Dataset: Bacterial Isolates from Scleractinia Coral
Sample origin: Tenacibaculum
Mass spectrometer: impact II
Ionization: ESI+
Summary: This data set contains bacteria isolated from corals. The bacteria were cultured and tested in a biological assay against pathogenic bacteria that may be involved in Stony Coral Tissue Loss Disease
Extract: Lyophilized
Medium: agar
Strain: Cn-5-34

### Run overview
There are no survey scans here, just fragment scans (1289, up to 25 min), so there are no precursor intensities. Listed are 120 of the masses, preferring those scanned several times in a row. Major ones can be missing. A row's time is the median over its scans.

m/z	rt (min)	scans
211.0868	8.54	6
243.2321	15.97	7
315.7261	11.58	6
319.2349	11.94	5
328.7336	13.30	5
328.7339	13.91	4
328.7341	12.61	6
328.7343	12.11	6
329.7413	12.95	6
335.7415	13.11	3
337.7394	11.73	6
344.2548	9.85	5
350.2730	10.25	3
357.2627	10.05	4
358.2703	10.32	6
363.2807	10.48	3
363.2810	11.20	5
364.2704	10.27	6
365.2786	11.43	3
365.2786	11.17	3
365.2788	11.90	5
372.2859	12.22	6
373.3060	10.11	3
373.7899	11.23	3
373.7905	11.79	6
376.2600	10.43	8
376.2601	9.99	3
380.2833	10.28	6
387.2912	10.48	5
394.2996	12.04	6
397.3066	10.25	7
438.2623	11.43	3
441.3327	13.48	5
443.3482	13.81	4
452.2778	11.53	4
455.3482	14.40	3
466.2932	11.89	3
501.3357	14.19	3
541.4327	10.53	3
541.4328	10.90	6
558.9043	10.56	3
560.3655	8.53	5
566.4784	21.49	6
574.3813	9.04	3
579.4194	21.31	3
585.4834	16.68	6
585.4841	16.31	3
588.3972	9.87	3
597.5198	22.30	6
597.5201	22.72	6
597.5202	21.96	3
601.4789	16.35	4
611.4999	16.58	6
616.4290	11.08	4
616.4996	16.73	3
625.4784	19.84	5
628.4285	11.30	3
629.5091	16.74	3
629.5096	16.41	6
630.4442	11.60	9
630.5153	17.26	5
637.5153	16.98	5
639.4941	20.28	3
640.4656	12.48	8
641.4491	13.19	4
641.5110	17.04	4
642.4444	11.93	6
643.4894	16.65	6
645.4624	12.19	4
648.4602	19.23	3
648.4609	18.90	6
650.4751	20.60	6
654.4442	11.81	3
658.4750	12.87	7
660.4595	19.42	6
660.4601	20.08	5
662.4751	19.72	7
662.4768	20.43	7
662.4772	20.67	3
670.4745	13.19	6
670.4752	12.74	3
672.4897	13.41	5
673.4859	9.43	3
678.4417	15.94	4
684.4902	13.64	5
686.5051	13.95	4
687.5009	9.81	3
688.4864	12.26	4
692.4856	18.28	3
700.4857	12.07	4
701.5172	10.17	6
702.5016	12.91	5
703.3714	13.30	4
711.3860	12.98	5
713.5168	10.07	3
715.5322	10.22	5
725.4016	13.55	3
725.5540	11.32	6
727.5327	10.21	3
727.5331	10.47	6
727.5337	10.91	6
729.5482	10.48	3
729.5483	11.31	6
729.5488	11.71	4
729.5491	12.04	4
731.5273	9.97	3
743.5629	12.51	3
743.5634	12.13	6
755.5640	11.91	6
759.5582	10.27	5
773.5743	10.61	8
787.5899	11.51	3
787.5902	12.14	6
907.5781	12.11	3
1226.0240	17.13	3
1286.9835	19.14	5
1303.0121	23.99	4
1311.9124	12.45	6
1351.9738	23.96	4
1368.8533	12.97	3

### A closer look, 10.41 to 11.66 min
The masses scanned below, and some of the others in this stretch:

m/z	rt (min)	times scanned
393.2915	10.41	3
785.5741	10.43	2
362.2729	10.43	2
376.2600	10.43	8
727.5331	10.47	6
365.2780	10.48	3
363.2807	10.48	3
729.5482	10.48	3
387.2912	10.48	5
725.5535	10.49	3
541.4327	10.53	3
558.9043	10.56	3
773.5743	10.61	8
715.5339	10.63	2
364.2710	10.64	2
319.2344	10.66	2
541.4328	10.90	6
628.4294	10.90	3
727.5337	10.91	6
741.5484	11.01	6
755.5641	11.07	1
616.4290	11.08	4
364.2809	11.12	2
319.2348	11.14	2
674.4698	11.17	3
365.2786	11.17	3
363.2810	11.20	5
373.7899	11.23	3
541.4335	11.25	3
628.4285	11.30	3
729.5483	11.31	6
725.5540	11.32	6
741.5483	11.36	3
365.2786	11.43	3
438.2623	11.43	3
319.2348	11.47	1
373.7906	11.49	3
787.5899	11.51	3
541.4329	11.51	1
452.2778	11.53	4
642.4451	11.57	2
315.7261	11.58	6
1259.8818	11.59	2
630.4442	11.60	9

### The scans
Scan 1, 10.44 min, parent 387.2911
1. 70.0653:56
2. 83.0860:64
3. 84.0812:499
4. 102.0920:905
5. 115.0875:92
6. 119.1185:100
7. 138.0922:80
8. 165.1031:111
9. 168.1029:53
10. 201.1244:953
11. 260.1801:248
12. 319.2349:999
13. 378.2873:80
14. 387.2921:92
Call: Low-mass fragments fit 168.1029 C9H14NO2+, 138.0922 C8H12NO+, 119.1185 C5H15N2O+, 115.0875 C5H11N2O+, 102.0920 C5H12NO+, 84.0812 C5H10N+, 83.0860 C6H11+, 70.0653 C4H8N+.

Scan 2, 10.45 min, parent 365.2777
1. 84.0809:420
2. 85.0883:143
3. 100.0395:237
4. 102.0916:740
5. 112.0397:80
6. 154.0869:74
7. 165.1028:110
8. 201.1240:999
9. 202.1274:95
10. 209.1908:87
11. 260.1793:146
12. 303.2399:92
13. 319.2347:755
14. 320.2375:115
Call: Neutral losses: C2H6O to 319.2347. Low-mass fragments fit 154.0869 C8H12NO2+, 112.0397 C5H6NO2+, 102.0916 C5H12NO+, 100.0395 C4H6NO2+, 84.0809 C5H10N+.

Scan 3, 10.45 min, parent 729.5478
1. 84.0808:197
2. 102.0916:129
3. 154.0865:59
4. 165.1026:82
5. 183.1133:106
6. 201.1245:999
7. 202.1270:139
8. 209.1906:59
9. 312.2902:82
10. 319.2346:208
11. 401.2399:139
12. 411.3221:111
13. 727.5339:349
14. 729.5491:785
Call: Likely formula C37H72N6O8 ([M+H]+, ion C37H73N6O8+). (p = 0.96). Class: Fatty Acyls.
Peak formulas, by exact mass:
  84.0808: C5H10N+
  102.0916: C5H12NO+
  154.0865: C8H12NO2+
  183.1133: C9H15N2O2+
  209.1906: C14H25O+
  312.2902: C19H38NO2+
  319.2346: C14H31N4O4+
  401.2399: C18H33N4O6+
  411.3221: C23H43N2O4+
  729.5491: C37H73N6O8+ precursor

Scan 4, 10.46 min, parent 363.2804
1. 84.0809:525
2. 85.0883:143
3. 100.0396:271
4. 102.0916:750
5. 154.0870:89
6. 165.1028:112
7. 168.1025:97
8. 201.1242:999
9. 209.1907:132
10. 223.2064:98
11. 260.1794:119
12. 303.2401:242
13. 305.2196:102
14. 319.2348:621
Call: Low-mass fragments fit 154.0870 C8H12NO2+, 102.0916 C5H12NO+, 100.0396 C4H6NO2+, 84.0809 C5H10N+.

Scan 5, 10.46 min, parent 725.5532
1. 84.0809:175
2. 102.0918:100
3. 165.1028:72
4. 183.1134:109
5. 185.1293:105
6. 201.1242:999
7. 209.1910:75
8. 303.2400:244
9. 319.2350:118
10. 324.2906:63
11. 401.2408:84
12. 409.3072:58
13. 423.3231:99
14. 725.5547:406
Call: Low-mass fragments fit 102.0918 C5H12NO+, 84.0809 C5H10N+.

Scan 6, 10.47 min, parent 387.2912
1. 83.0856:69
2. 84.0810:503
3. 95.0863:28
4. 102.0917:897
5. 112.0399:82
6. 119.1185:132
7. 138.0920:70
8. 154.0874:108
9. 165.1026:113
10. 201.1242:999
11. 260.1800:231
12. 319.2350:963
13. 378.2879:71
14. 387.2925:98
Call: Low-mass fragments fit 138.0920 C8H12NO+, 119.1185 C5H15N2O+, 112.0399 C5H6NO2+, 102.0917 C5H12NO+, 84.0810 C5H10N+, 83.0856 C6H11+.

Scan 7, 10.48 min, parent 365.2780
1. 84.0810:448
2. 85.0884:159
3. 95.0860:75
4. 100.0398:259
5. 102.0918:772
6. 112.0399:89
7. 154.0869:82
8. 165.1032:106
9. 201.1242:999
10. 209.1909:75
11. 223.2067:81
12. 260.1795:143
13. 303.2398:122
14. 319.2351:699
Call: Neutral losses: C2H6O to 319.2351. Low-mass fragments fit 154.0869 C8H12NO2+, 112.0399 C5H6NO2+, 102.0918 C5H12NO+, 100.0398 C4H6NO2+, 95.0860 C7H11+, 84.0810 C5H10N+.

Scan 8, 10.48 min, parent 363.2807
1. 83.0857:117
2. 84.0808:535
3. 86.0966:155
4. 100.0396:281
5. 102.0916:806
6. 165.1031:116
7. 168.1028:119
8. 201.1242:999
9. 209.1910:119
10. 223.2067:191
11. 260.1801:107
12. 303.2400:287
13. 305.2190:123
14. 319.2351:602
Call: Low-mass fragments fit 102.0916 C5H12NO+, 100.0396 C4H6NO2+, 86.0966 C5H12N+, 84.0808 C5H10N+, 83.0857 C6H11+.

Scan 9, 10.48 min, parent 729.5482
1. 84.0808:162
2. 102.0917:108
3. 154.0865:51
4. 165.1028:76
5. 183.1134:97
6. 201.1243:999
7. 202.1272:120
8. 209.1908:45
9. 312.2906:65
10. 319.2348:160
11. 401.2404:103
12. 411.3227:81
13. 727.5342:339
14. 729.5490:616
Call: Likely formula C37H72N6O8 ([M+H]+, ion C37H73N6O8+). (p = 0.97). Class: Fatty Acyls.
Peak formulas, by exact mass:
  84.0808: C5H10N+
  102.0917: C5H12NO+
  154.0865: C8H12NO2+
  183.1134: C9H15N2O2+
  209.1908: C14H25O+
  312.2906: C19H38NO2+
  319.2348: C14H31N4O4+
  401.2404: C18H33N4O6+
  411.3227: C23H43N2O4+
  729.5490: C37H73N6O8+ precursor

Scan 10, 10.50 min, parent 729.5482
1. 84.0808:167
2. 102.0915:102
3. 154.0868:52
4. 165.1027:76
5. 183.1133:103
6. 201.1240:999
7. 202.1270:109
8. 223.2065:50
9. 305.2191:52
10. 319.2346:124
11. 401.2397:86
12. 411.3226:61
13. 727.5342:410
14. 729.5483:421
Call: Likely formula C37H72N6O8 ([M+H]+, ion C37H73N6O8+). (p = 0.96). Class: Fatty Acyls.
Peak formulas, by exact mass:
  84.0808: C5H10N+
  102.0915: C5H12NO+
  154.0868: C8H12NO2+
  183.1133: C9H15N2O2+
  223.2065: C15H27O+
  305.2191: C13H29N4O4+
  319.2346: C14H31N4O4+
  401.2397: C18H33N4O6+
  411.3226: C23H43N2O4+
  729.5483: C37H73N6O8+ precursor

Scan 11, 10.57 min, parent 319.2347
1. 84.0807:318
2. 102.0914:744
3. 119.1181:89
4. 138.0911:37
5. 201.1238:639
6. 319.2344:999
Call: Likely formula C14H30N4O4 ([M+H]+, ion C14H31N4O4+). (p = 0.97).
Peak formulas, by exact mass:
  84.0807: C5H10N+
  102.0914: C5H12NO+
  119.1181: C5H15N2O+
  138.0911: C8H12NO+
  319.2344: C14H31N4O4+ precursor
Possible structures for C14H30N4O4 [M+H]+ (probability):
  NCCCCCN(O)C(=O)CCC(=O)NCCCCCNO (in silico) (0.14)
  NCCCCCN(O)C(=O)CCC(=O)N(O)CCCCCN (in silico) (0.08)
  none of these (0.78)

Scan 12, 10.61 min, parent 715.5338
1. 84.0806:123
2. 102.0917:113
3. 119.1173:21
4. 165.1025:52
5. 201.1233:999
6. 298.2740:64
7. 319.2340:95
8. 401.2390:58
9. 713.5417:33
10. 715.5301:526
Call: Likely formula C36H70N6O8 ([M+H]+, ion C36H71N6O8+). (p = 0.95). Class: Fatty Acyls.
Peak formulas, by exact mass:
  84.0806: C5H10N+
  102.0917: C5H12NO+
  298.2740: C18H36NO2+
  319.2340: C14H31N4O4+
  401.2390: C18H33N4O6+
  715.5301: C36H71N6O8+ precursor
Possible structures for C36H70N6O8 [M+H]+ (probability):
  CC(C)CCCCCCCCCC(=O)N(O)CCCCCNC(=O)CCC(=O)N(O)CCCCCNC(=O)CCC(=O)N(O)CCCCCN (0.24)
  CCCCCCCCCCCCC(=O)N(O)CCCCCNC(=O)CCC(=O)N(O)CCCCCNC(=O)CCC(=O)N(O)CCCCCN (0.14)
  none of these (0.62)

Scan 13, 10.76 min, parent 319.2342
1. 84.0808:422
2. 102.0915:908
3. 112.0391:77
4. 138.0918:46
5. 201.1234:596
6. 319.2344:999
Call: Likely formula C14H30N4O4 ([M+H]+, ion C14H31N4O4+). (p = 0.97).
Peak formulas, by exact mass:
  84.0808: C5H10N+
  102.0915: C5H12NO+
  112.0391: C5H6NO2+
  138.0918: C8H12NO+
  319.2344: C14H31N4O4+ precursor
Possible structures for C14H30N4O4 [M+H]+ (probability):
  NCCCCCN(O)C(=O)CCC(=O)NCCCCCNO (in silico) (0.14)
  NCCCCCN(O)C(=O)CCC(=O)N(O)CCCCCN (in silico) (0.08)
  none of these (0.78)

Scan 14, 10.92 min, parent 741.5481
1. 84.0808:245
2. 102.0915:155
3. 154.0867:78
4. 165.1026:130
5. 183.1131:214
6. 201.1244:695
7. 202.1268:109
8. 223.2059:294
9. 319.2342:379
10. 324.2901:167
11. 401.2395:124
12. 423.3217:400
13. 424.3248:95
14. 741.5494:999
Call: Low-mass fragments fit 154.0867 C8H12NO2+, 102.0915 C5H12NO+, 84.0808 C5H10N+. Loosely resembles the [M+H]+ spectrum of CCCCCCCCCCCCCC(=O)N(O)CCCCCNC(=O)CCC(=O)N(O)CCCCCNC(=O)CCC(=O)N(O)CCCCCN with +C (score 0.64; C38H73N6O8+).

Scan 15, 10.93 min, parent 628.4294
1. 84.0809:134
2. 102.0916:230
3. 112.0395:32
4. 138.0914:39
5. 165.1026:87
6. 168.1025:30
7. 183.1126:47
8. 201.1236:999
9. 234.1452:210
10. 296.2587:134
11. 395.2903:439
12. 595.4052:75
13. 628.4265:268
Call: Likely formula C31H57N5O8 ([M+H]+, ion C31H58N5O8+). (p = 0.93). Class: Fatty Acyls.
Peak formulas, by exact mass:
  84.0809: C5H10N+
  102.0916: C5H12NO+
  183.1126: C9H15N2O2+
  234.1452: C9H20N3O4+
  296.2587: C18H34NO2+
  395.2903: C22H39N2O4+
  628.4265: C31H58N5O8+ precursor
Possible structures for C31H57N5O8 [M+H]+ (probability):
  CC(C)CCCCCCCC=CC(=O)N(O)CCCCCNC(=O)CCC(=O)N(O)CCCCCNC(=O)CCC(=O)NO (in silico) (0.13)
  none of these (0.87)

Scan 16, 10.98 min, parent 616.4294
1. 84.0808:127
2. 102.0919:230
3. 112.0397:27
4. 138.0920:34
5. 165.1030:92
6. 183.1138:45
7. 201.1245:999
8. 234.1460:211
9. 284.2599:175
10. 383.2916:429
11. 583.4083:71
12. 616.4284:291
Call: Low-mass fragments fit 102.0919 C5H12NO+, 84.0808 C5H10N+.

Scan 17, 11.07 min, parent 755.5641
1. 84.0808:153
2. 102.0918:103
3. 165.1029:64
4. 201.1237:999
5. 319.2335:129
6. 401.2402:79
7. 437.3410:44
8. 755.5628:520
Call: Likely formula C39H74N6O8 ([M+H]+, ion C39H75N6O8+). (p = 0.84).
Peak formulas, by exact mass:
  84.0808: C5H10N+
  102.0918: C5H12NO+
  319.2335: C14H31N4O4+
  401.2402: C18H33N4O6+
  755.5628: C39H75N6O8+ precursor
Possible structures for C39H74N6O8 [M+H]+ (probability):
  CCCCCCCCCCCCCC=CC(=O)N(O)CCCCCNC(=O)CCC(=O)N(O)CCCCCNC(=O)CCC(=O)N(O)CCCCCN (in silico) (0.11)
  none of these (0.89)

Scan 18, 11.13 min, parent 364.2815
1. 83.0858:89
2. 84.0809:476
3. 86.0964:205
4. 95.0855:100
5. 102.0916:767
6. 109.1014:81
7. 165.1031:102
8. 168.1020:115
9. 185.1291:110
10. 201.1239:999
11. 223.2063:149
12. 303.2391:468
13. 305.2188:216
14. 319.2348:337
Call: Low-mass fragments fit 109.1014 C8H13+, 102.0916 C5H12NO+, 95.0855 C7H11+, 86.0964 C5H12N+, 84.0809 C5H10N+, 83.0858 C6H11+.

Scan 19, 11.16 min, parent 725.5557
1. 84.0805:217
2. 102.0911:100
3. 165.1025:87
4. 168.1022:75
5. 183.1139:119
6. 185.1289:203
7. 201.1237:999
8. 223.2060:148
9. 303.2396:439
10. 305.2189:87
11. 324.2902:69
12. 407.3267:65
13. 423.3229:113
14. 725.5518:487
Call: Low-mass fragments fit 84.0805 C5H10N+.

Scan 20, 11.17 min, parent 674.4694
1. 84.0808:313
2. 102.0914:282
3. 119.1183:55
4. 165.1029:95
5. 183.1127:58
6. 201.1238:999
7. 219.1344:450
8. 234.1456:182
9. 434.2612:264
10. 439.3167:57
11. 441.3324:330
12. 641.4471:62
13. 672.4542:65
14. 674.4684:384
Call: Likely formula C33H63N5O9 ([M+H]+, ion C33H64N5O9+). (p = 0.86). Class: Fatty Acyls.
Peak formulas, by exact mass:
  84.0808: C5H10N+
  102.0914: C5H12NO+
  119.1183: C5H15N2O+
  183.1127: C9H15N2O2+
  219.1344: C9H19N2O4+
  234.1456: C9H20N3O4+
  434.2612: C18H36N5O7+
  439.3167: C24H43N2O5+
  441.3324: C24H45N2O5+
  674.4684: C33H64N5O9+ precursor

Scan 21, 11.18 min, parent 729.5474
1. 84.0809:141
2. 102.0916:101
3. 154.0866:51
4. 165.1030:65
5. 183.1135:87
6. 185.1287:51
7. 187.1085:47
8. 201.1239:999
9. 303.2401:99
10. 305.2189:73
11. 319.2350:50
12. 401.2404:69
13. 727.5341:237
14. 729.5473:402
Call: Likely formula C37H72N6O8 ([M+H]+, ion C37H73N6O8+). (p = 0.97). Class: Fatty Acyls.
Peak formulas, by exact mass:
  84.0809: C5H10N+
  102.0916: C5H12NO+
  154.0866: C8H12NO2+
  183.1135: C9H15N2O2+
  185.1287: C9H17N2O2+
  187.1085: C8H15N2O3+
  305.2189: C13H29N4O4+
  319.2350: C14H31N4O4+
  401.2404: C18H33N4O6+
  729.5473: C37H73N6O8+ precursor

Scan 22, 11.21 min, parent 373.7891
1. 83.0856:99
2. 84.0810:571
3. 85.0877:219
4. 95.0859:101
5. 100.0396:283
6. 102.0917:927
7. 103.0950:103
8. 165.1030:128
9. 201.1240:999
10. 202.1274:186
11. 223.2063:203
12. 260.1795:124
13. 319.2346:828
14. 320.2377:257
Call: Low-mass fragments fit 102.0917 C5H12NO+, 100.0396 C4H6NO2+, 95.0859 C7H11+, 84.0810 C5H10N+, 83.0856 C6H11+.

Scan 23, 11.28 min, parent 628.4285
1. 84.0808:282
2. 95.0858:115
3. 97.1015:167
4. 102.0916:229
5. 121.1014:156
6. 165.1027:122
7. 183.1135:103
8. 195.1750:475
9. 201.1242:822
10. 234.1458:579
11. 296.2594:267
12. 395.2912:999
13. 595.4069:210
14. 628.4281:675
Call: Likely formula C31H57N5O8 ([M+H]+, ion C31H58N5O8+). (p = 0.93). Class: Fatty Acyls.
Peak formulas, by exact mass:
  84.0808: C5H10N+
  95.0858: C7H11+
  97.1015: C7H13+
  102.0916: C5H12NO+
  121.1014: C9H13+
  183.1135: C9H15N2O2+
  195.1750: C13H23O+
  296.2594: C18H34NO2+
  395.2912: C22H39N2O4+
  628.4281: C31H58N5O8+ precursor
Possible structures for C31H57N5O8 [M+H]+ (probability):
  CC(C)CCCCCCCC=CC(=O)N(O)CCCCCNC(=O)CCC(=O)N(O)CCCCCNC(=O)CCC(=O)NO (in silico) (0.13)
  none of these (0.87)

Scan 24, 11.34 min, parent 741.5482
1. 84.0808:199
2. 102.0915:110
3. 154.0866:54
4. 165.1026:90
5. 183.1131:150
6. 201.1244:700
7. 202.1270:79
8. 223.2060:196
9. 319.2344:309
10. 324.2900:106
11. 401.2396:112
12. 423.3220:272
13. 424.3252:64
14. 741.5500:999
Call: Low-mass fragments fit 154.0866 C8H12NO2+, 84.0808 C5H10N+. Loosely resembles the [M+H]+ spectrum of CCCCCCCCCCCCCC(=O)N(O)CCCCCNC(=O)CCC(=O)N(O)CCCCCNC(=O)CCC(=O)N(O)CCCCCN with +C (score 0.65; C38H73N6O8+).

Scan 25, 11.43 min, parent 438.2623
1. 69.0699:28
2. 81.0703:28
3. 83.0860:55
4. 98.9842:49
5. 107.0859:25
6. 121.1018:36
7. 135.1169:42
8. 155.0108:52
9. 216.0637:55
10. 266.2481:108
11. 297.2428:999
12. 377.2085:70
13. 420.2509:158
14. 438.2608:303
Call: Fragments are those of a lysophosphatidylethanolamine. Mass fits LPE 15:1, C20H40NO7P, as [M+H]+.
Peak formulas, by exact mass:
  83.0860: C6H11+
  98.9842: H4O4P+
  135.1169: C10H15+
  155.0108: C3H8O5P+
  216.0637: C5H15NO6P+
  266.2481: C17H32NO+
  297.2428: C18H33O3+
  377.2085: C18H34O6P+
  420.2509: C20H39NO6P+
  438.2608: C20H41NO7P+ precursor

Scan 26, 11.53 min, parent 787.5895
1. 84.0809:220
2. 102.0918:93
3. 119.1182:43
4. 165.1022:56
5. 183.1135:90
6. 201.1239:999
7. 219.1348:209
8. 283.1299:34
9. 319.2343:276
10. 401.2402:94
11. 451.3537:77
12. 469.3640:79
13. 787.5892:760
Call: Low-mass fragments fit 102.0918 C5H12NO+, 84.0809 C5H10N+.

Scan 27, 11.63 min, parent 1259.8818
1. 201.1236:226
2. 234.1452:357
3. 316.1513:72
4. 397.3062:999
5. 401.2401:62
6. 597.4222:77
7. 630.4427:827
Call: Likely formula C31H59N5O8 ([2M+H]+, ion C62H119N10O16+). (p = 0.89) Class: Fatty Acyls. Another ion of the same compound would help confirm this.

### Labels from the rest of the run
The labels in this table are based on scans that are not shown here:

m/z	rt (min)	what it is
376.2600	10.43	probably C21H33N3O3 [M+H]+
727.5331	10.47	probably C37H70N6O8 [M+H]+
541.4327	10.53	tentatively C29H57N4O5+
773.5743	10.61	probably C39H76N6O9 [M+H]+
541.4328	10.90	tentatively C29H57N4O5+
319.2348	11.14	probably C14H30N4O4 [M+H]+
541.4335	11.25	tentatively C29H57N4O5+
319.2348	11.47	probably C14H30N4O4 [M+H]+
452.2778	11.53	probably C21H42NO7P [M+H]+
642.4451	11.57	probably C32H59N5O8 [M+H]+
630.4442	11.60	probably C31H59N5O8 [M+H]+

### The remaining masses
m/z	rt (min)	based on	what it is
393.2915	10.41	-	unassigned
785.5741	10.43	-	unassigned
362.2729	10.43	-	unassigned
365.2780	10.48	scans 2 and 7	unassigned
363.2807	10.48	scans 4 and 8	unassigned
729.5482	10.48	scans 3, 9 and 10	probably C37H72N6O8 [M+H]+
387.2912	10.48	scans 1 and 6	unassigned
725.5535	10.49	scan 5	unassigned
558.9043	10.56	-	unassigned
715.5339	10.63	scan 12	probably C36H70N6O8 [M+H]+
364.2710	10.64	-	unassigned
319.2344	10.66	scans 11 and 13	probably C14H30N4O4 [M+H]+
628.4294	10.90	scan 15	probably C31H57N5O8 [M+H]+
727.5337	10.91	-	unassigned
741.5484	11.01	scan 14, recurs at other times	unassigned (perhaps background, or a peak's tail)
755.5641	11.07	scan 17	probably C39H74N6O8 [M+H]+
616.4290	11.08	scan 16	unassigned
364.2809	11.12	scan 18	unassigned
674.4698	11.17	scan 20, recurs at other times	probably C33H63N5O9 [M+H]+ (perhaps background, or a peak's tail)
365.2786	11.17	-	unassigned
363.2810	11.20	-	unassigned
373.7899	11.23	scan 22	unassigned
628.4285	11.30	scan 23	probably C31H57N5O8 [M+H]+
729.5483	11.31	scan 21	probably C37H72N6O8 [M+H]+
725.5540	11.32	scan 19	unassigned
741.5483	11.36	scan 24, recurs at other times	unassigned (perhaps background, or a peak's tail)
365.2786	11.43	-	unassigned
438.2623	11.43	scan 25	LPE 15:1, C20H40NO7P [M+H]+
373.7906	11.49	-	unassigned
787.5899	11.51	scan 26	unassigned
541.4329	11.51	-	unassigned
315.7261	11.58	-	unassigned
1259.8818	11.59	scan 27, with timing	probably [2M+H]+ of the molecule that gives 630.4442 (C31H59N5O8)

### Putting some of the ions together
- At 11.60 min, 2 masses probably come from one molecule, C31H59N5O8: 630.4442 [M+H]+ and 1259.8818 [2M+H]+.